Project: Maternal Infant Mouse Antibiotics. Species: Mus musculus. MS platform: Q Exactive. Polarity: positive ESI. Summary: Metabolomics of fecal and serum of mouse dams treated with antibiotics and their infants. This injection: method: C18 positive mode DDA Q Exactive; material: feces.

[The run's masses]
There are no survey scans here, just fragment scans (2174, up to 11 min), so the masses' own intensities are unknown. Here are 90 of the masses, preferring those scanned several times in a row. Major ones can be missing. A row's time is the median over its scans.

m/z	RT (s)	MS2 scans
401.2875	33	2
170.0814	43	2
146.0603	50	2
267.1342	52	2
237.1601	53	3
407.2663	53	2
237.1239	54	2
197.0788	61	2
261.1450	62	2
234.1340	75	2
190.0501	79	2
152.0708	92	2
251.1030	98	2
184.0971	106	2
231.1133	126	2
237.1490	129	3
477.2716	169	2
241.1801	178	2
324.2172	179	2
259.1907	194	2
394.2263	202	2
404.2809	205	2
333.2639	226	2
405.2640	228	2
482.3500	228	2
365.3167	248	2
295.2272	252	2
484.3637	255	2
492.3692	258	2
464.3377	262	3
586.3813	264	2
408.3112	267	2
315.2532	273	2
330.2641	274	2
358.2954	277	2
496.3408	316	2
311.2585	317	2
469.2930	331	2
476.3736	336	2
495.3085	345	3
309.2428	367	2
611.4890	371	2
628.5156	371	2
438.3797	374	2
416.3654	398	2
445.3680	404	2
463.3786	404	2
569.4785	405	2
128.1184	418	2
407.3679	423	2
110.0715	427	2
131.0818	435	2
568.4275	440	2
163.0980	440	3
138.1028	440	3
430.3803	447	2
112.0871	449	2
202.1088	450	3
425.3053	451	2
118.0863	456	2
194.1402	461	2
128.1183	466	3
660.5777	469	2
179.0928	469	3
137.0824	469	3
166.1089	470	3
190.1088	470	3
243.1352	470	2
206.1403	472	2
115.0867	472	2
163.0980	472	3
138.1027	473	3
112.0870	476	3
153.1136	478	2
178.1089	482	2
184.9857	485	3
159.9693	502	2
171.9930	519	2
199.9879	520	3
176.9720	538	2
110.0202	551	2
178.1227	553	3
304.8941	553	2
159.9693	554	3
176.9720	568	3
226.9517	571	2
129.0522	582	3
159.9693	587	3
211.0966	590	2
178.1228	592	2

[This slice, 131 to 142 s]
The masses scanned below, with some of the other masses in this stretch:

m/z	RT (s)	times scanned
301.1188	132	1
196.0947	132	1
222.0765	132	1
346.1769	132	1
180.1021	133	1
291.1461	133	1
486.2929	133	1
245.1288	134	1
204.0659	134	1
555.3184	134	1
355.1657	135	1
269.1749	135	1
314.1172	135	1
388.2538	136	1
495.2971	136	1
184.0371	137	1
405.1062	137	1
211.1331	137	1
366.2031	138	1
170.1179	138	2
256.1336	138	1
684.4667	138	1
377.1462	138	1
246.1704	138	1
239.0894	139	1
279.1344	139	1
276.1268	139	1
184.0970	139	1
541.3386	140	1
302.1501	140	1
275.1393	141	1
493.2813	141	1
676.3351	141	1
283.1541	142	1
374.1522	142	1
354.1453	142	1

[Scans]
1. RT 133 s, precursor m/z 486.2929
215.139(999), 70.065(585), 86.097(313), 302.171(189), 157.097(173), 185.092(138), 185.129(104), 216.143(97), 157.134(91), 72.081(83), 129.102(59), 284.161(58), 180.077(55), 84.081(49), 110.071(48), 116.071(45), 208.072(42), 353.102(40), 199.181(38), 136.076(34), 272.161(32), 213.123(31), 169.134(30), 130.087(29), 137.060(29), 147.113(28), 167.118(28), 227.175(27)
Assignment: Likely formula C22H39N5O7 ([M+H]+, ion C22H40N5O7+). (p = 0.99). Class: Polypeptides.
Peak formulas, by exact mass:
70.065: C4H8N+
72.081: C4H10N+
84.081: C5H10N+
86.097: C5H12N+
110.071: C5H8N3+
116.071: C5H10NO2+
129.102: C6H13N2O+
157.097: C7H13N2O2+
157.134: C8H17N2O+
180.077: C8H10N3O2+
185.092: C8H13N2O3+
185.129: C9H17N2O2+
208.072: C9H10N3O3+
215.139: C10H19N2O3+
284.161: C13H22N3O4+
302.171: C13H24N3O5+
Possible structures for C22H39N5O7 [M+H]+ (probability):
0.06 CC(C)CC(NC(=O)C(C)N)C(=O)NC(CO)C(=O)N1CCCC1C(=O)NC(C(=O)O)C(C)C (in silico)
0.06 CC(C)CC(N)C(=O)NC(C)C(=O)NC(CO)C(=O)N1CCCC1C(=O)NC(C(=O)O)C(C)C (in silico)
0.88 something else

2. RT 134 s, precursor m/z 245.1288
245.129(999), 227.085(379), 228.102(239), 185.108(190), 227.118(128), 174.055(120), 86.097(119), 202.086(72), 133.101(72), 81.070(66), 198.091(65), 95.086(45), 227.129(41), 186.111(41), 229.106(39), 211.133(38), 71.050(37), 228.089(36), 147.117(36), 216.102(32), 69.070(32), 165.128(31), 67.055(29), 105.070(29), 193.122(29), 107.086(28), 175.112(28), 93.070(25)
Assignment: Likely formula C14H16N2O2 ([M+H]+, ion C14H17N2O2+). (p = 0.77).
Peak formulas, by exact mass:
67.055: C5H7+
69.070: C5H9+
71.050: C4H7O+
81.070: C6H9+
86.097: C5H12N+
93.070: C7H9+
95.086: C7H11+
105.070: C8H9+
107.086: C8H11+
147.117: C11H15+ loss of C3H2N2O2
174.055: C10H8NO2+ loss of C4H9N
175.112: C12H15O+ loss of C2H2N2O
185.108: C12H13N2+ loss of C2H4O2
198.091: C13H12NO+ loss of CH5NO
202.086: C12H12NO2+ loss of C2H5N
216.102: C13H14NO2+ loss of CH3N
227.118: C14H15N2O+ loss of H2O
228.102: C14H14NO2+ loss of NH3
245.129: C14H17N2O2+ (precursor)

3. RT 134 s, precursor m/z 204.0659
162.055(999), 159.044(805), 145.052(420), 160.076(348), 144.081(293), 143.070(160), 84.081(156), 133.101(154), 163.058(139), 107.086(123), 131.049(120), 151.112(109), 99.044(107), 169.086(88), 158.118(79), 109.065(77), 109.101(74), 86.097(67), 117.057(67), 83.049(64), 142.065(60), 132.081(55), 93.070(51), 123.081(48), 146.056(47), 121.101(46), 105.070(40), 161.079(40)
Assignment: Likely formula C11H9NO3 ([M+H]+, ion C11H10NO3+). (p = 0.78).
Peak formulas, by exact mass:
83.049: C5H7O+
99.044: C5H7O2+
105.070: C8H9+ loss of C3HNO3
131.049: C9H7O+ loss of C2H3NO2
132.081: C9H10N+ loss of C2O3
142.065: C10H8N+ loss of CH2O3
145.052: C9H7NO+•
159.044: C10H7O2+ loss of CH3NO
160.076: C10H10NO+ loss of CO2
162.055: C9H8NO2+ loss of C2H2O

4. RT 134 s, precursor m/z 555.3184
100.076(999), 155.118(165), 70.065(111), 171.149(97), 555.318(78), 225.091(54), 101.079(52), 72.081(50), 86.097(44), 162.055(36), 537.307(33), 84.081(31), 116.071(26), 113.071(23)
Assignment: Likely formula C30H42N4O6 ([M+H]+, ion C30H43N4O6+). This scan alone may not settle the call. (p = 0.86).
Peak formulas, by exact mass:
70.065: C4H8N+
72.081: C4H10N+
86.097: C5H12N+
100.076: C5H10NO+
155.118: C8H15N2O+
171.149: C9H19N2O+
225.091: C15H13O2+
555.318: C30H43N4O6+ (precursor)

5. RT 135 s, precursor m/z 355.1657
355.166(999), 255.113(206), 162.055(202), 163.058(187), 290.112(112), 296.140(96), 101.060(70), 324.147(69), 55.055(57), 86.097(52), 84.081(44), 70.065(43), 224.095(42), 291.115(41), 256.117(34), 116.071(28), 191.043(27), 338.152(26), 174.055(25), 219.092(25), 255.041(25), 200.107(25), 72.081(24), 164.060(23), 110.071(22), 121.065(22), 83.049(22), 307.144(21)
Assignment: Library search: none. Formula: undetermined. Fragments with one fitting formula: 121.065 C8H9O+, 116.071 C5H10NO2+, 110.071 C5H8N3+, 101.060 C5H9O2+, 86.097 C5H12N+, 84.081 C5H10N+, 83.049 C5H7O+, 72.081 C4H10N+, 70.065 C4H8N+, 55.055 C4H7+.

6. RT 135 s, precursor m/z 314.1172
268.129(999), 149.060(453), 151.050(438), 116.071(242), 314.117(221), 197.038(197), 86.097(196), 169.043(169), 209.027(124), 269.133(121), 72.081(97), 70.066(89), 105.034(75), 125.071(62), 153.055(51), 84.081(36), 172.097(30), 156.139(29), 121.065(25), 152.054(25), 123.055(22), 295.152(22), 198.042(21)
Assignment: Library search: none. Ranked ion formulas (unconfirmed): C13H20N3O4S+, score 0.68. Top candidate: [M+H]+ of C13H19N3O4S. Assuming C13H20N3O4S+: assigned product ions: 268.129 C12H18N3O4+, 209.027 C10H9O3S+, 197.038 C8H9N2O2S+, 169.043 C7H9N2OS+, 151.050 C7H7N2O2+, 149.060 C9H9O2+, 125.071 C6H9N2O+, 116.071 C5H10NO2+, 105.034 C7H5O+, 86.097 C5H12N+, 72.081 C4H10N+, 70.066 C4H8N+.

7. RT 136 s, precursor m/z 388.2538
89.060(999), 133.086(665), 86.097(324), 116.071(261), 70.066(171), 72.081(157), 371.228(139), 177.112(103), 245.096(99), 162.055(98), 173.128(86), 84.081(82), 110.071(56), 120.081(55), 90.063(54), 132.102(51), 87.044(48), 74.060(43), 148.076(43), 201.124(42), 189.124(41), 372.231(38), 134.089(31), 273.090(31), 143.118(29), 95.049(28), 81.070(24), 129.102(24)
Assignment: Composition C16H38NO9+; not identified further. (p = 0.99). Class: Organooxygen compounds.
Peak formulas, by exact mass:
87.044: C4H7O2+
89.060: C4H9O2+
162.055: C9H8NO2+
177.112: C8H17O4+
371.228: C16H35O9+ loss of NH3

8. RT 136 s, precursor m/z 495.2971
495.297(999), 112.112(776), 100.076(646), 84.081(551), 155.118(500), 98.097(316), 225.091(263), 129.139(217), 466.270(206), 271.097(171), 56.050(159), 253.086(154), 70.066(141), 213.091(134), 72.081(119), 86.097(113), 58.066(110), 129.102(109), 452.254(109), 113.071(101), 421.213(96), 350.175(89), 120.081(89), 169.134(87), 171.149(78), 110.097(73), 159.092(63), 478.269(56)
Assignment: Likely formula C28H38N4O4 ([M+H]+, ion C28H39N4O4+). (p = 0.95). Class: Macrolactams.
Peak formulas, by exact mass:
56.050: C3H6N+
58.066: C3H8N+
70.066: C4H8N+
72.081: C4H10N+
84.081: C5H10N+
86.097: C5H12N+
98.097: C6H12N+
100.076: C5H10NO+
110.097: C7H12N+
112.112: C7H14N+
113.071: C5H9N2O+
120.081: C8H10N+
129.102: C6H13N2O+
129.139: C7H17N2+
155.118: C8H15N2O+
159.092: C10H11N2+
169.134: C9H17N2O+
171.149: C9H19N2O+
213.091: C14H13O2+
225.091: C15H13O2+
253.086: C16H13O3+
271.097: C16H15O4+
350.175: C22H24NO3+
421.213: C25H29N2O4+ loss of C3H10N2
452.254: C26H34N3O4+ loss of C2H5N
466.270: C27H36N3O4+ loss of CH3N
478.269: C28H36N3O4+ loss of NH3
495.297: C28H39N4O4+ (precursor)
Possible structures for C28H38N4O4 [M+H]+ (probability):
0.17 O=C1CC2NCCCNCCCCN(CCCN1)C(=O)CCc1ccc(O)c(c1)Oc1ccc2cc1 (in silico)
0.03 O=C1CC2NCCCNCCCCN(CCCN1)C(=O)C(Cc1ccc(O)cc1)c1cc2ccc1O (in silico)
0.80 something else

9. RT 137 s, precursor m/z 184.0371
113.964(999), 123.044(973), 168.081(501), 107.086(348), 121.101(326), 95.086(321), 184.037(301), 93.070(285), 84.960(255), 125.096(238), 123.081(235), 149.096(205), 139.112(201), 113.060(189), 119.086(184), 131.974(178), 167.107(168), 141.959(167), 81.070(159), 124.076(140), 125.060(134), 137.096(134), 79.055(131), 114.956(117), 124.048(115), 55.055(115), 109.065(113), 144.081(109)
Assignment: Reads as inorganic or metal-containing ion. This scan alone may not settle the call. (p = 0.78)

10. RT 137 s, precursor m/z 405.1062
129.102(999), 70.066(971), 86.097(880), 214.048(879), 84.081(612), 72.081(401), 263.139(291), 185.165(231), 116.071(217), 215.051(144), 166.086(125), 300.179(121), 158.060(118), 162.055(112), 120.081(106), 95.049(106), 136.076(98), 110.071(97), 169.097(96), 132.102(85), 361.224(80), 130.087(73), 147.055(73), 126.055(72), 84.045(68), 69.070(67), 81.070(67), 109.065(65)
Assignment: Best ion formula, uncertain: C20H18N2NaO6+. (p = 0.54).
Peak formulas, by exact mass:
69.070: C5H9+
70.066: C4H8N+
72.081: C4H10N+
81.070: C6H9+
84.045: C4H6NO+
84.081: C5H10N+
95.049: C6H7O+
109.065: C7H9O+
116.071: C5H10NO2+
120.081: C8H10N+
126.055: C6H8NO2+
130.087: C6H12NO2+
136.076: C8H10NO+
147.055: C8H7N2O+
158.060: C10H8NO+
162.055: C9H8NO2+
166.086: C9H12NO2+
169.097: C8H13N2O2+
214.048: C10H9NNaO3+

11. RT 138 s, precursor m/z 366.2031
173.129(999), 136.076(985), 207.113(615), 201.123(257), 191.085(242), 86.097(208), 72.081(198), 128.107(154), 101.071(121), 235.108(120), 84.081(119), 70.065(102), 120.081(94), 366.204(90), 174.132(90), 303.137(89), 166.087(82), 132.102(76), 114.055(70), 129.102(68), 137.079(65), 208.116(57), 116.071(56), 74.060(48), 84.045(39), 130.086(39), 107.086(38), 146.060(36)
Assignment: [M+H]+ of C18H27N3O5; a weak lead is Thr-Val-Phe, CC(C)C(NC(=O)C(N)C(C)O)C(=O)NC(Cc1ccccc1)C(=O)O or something close to it. (p = 0.57). Class: Polypeptides.
Peak formulas, by exact mass:
70.065: C4H8N+
72.081: C4H10N+
74.060: C3H8NO+
84.081: C5H10N+
86.097: C5H12N+
101.071: C4H9N2O+
114.055: C5H8NO2+
116.071: C5H10NO2+
120.081: C8H10N+
128.107: C7H14NO+
129.102: C6H13N2O+
132.102: C6H14NO2+
136.076: C8H10NO+
166.087: C9H12NO2+
173.129: C8H17N2O2+
191.085: C15H11+
201.123: C9H17N2O3+
207.113: C11H15N2O2+
235.108: C12H15N2O3+
366.204: C18H28N3O5+ (precursor)

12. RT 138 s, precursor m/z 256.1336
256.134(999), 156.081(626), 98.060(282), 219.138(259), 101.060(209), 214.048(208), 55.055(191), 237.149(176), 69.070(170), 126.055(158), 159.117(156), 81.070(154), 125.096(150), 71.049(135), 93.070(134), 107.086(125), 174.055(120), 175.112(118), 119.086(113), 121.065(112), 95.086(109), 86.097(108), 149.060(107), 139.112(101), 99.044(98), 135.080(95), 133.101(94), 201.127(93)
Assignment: Likely formula C16H18NO2 ([M]+, ion C16H18NO2+). (p = 0.85).
Peak formulas, by exact mass:
55.055: C4H7+
69.070: C5H9+
71.049: C4H7O+
81.070: C6H9+
86.097: C5H12N+
93.070: C7H9+
95.086: C7H11+
98.060: C5H8NO+
99.044: C5H7O2+
101.060: C5H9O2+
107.086: C8H11+
119.086: C9H11+
121.065: C8H9O+
125.096: C8H13O+
126.055: C6H8NO2+
135.080: C9H11O+
149.060: C9H9O2+
156.081: C11H10N+
159.117: C12H15+ loss of C4H3NO2
174.055: C10H8NO2+ loss of C6H10
175.112: C12H15O+ loss of C4H3NO
201.127: C14H17O+ loss of C2HNO
256.134: C16H18NO2+ (precursor)
Possible structures for C16H18NO2 [M]+ (probability):
0.20 O=C(O)CCCC[n+]1ccc(-c2ccccc2)cc1 (in silico)
0.80 something else

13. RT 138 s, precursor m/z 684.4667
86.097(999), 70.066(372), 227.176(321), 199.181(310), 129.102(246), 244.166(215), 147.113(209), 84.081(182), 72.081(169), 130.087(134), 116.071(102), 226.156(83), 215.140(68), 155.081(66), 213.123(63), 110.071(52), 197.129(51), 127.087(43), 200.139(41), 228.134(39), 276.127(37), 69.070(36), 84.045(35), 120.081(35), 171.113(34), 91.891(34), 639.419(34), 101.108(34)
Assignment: Likely formula C33H61N7O8 ([M+H]+, ion C33H62N7O8+). (p = 0.93). Class: Polypeptides.
Peak formulas, by exact mass:
70.066: C4H8N+
72.081: C4H10N+
84.081: C5H10N+
86.097: C5H12N+
110.071: C5H8N3+
116.071: C5H10NO2+
127.087: C6H11N2O+
129.102: C6H13N2O+
130.087: C6H12NO2+
147.113: C6H15N2O2+
155.081: C7H11N2O2+
197.129: C10H17N2O2+
199.181: C11H23N2O+
213.123: C10H17N2O3+
215.140: C10H19N2O3+
226.156: C11H20N3O2+
227.176: C12H23N2O2+
244.166: C11H22N3O3+

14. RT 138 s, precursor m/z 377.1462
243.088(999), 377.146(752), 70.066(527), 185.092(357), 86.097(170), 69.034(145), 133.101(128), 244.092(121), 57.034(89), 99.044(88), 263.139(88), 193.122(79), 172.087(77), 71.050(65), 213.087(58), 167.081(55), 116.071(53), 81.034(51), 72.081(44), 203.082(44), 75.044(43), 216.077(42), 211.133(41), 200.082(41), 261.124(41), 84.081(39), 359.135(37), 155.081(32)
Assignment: Tentatively Riboflavin, Cc1cc2nc3c(=O)[nH]c(=O)nc-3n(CC(O)C(O)C(O)CO)c2cc1C (C17H20N4O6, [M+H]+). (p = 0.56).
Peak formulas, by exact mass:
57.034: C3H5O+
69.034: C4H5O+
70.066: C4H8N+
71.050: C4H7O+
72.081: C4H10N+
75.044: C3H7O2+
81.034: C5H5O+
86.097: C5H12N+
99.044: C5H7O2+
116.071: C5H10NO2+
167.081: C8H11N2O2+
172.087: C10H10N3+
185.092: C8H13N2O3+
193.122: C12H17O2+
200.082: C11H10N3O+
203.082: C11H11N2O2+
213.087: C9H13N2O4+
216.077: C11H10N3O2+
243.088: C12H11N4O2+
261.124: C14H17N2O3+
263.139: C14H19N2O3+
377.146: C17H21N4O6+ (precursor)
Possible structures for C17H20N4O6 [M+H]+ (probability):
0.56 Riboflavin, Cc1cc2nc3c(=O)[nH]c(=O)nc-3n(CC(O)C(O)C(O)CO)c2cc1C
0.07 Cc1cc2nc3[nH]c(=O)n(CC(O)C(O)C(O)CO)c(=O)c3nc2cc1C
0.07 Cc1cc2nc(-c3nnco3)c(=O)n(CC(O)C(O)C(O)CO)c2cc1C
0.04 Cc1cccc2c1nc1c(=O)n(C)c(=O)nc-1n2CC(O)C(O)C(O)CO
0.26 something else

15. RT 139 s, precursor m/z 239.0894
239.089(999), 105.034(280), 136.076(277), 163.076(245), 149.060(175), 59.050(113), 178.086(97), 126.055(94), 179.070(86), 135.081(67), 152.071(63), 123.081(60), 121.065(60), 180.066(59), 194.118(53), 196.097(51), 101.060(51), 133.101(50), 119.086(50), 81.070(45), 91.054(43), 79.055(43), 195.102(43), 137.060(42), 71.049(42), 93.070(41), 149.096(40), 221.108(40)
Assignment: Composition C10H16NaO5+; not identified further. This ion alone may not settle the call. (p = 0.93).
Peak formulas, by exact mass:
59.050: C3H7O+
71.049: C4H7O+
79.055: C6H7+
81.070: C6H9+
91.054: C7H7+
93.070: C7H9+
101.060: C5H9O2+
105.034: C7H5O+
119.086: C9H11+
121.065: C8H9O+
123.081: C8H11O+
135.081: C9H11O+
137.060: C8H9O2+
149.060: C9H9O2+
163.076: C10H11O2+
179.070: C10H11O3+
239.089: C10H16NaO5+ (precursor)

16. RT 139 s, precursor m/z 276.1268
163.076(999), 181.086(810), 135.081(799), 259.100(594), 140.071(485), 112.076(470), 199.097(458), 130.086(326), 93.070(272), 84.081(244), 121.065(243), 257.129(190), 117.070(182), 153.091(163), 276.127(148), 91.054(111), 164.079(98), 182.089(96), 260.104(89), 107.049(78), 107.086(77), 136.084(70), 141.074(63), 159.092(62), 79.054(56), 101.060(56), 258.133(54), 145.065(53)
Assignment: Composition C12H22NO4S+; not identified further. (p = 0.99).
Peak formulas, by exact mass:
79.054: C6H7+
91.054: C7H7+
93.070: C7H9+
101.060: C5H9O2+
107.049: C7H7O+
107.086: C8H11+
117.070: C9H9+
121.065: C8H9O+
135.081: C9H11O+
145.065: C10H9O+
153.091: C9H13O2+
163.076: C10H11O2+
181.086: C10H13O3+
199.097: C10H15O4+ loss of C2H7NS
259.100: C12H19O4S+ loss of NH3
276.127: C12H22NO4S+ (precursor)

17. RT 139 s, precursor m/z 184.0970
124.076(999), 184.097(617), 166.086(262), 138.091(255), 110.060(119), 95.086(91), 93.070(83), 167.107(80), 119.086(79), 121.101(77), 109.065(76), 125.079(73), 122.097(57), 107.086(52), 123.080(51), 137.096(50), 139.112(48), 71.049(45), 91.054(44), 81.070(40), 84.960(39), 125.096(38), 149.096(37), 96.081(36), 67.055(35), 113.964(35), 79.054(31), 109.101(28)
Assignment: Likely formula C9H13NO3 ([M+H]+, ion C9H14NO3+). (p = 0.88).
Peak formulas, by exact mass:
71.049: C4H7O+
81.070: C6H9+
91.054: C7H7+ loss of C2H7NO3
93.070: C7H9+ loss of C2H5NO3
95.086: C7H11+ loss of C2H3NO3
107.086: C8H11+ loss of CH3NO3
109.065: C7H9O+ loss of C2H5NO2
110.060: C6H8NO+ loss of C3H6O2
122.097: C8H12N+ loss of CH2O3
123.080: C8H11O+ loss of CH3NO2
124.076: C7H10NO+ loss of C2H4O2
138.091: C8H12NO+ loss of CH2O2
166.086: C9H12NO2+ loss of H2O
184.097: C9H14NO3+ (precursor)
Possible structures for C9H13NO3 [M+H]+ (probability):
0.07 CC1(C)OC(=O)C2C(=O)NCCC21
0.04 O=C(O)CC12CCCN1C(=O)CC2 (in silico)
0.89 something else

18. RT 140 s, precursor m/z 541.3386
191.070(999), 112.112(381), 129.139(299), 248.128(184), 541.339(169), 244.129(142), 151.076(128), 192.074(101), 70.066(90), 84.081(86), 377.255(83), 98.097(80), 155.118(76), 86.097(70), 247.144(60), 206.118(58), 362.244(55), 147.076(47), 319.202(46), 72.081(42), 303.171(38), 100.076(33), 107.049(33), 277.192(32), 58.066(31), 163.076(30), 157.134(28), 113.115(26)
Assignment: Likely formula C30H44N4O5 ([M+H]+, ion C30H45N4O5+). (p = 0.90).
Peak formulas, by exact mass:
70.066: C4H8N+
72.081: C4H10N+
84.081: C5H10N+
86.097: C5H12N+
98.097: C6H12N+
112.112: C7H14N+
129.139: C7H17N2+
147.076: C5H11N2O3+
151.076: C9H11O2+
155.118: C8H15N2O+
191.070: C11H11O3+
206.118: C12H16NO2+
244.129: C10H18N3O4+
247.144: C14H19N2O2+
248.128: C14H18NO3+
319.202: C18H27N2O3+
362.244: C20H32N3O3+
377.255: C20H33N4O3+
541.339: C30H45N4O5+ (precursor)

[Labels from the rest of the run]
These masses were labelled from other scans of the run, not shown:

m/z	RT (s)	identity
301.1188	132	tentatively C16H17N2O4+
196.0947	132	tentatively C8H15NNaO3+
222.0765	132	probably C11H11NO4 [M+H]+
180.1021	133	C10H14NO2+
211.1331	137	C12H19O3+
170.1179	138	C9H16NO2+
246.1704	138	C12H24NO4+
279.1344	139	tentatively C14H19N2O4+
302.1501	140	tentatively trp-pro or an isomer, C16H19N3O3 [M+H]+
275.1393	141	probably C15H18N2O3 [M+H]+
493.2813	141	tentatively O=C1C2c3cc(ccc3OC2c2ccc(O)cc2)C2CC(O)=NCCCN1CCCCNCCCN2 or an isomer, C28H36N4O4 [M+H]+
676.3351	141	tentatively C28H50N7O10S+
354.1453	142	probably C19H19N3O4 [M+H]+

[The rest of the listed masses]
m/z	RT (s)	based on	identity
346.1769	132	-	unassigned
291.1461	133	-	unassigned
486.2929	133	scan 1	probably C22H39N5O7 [M+H]+
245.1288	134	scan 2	probably C14H16N2O2 [M+H]+
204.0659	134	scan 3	probably C11H9NO3 [M+H]+
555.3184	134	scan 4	probably C30H42N4O6 [M+H]+
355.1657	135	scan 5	unassigned
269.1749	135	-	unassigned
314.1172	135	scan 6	unassigned
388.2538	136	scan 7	C16H38NO9+
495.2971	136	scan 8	probably C28H38N4O4 [M+H]+
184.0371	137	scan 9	probably an inorganic or metal-containing ion
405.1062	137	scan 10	tentatively C20H18N2NaO6+
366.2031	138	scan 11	tentatively Thr-Val-Phe or an isomer, C18H27N3O5 [M+H]+
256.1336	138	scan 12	probably C16H18NO2 [M]+
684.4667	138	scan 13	probably C33H61N7O8 [M+H]+
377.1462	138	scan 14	tentatively Riboflavin, C17H20N4O6 [M+H]+
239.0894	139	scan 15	probably C10H16NaO5+
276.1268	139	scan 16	C12H22NO4S+
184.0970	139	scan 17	probably C9H13NO3 [M+H]+
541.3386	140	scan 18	probably C30H44N4O5 [M+H]+
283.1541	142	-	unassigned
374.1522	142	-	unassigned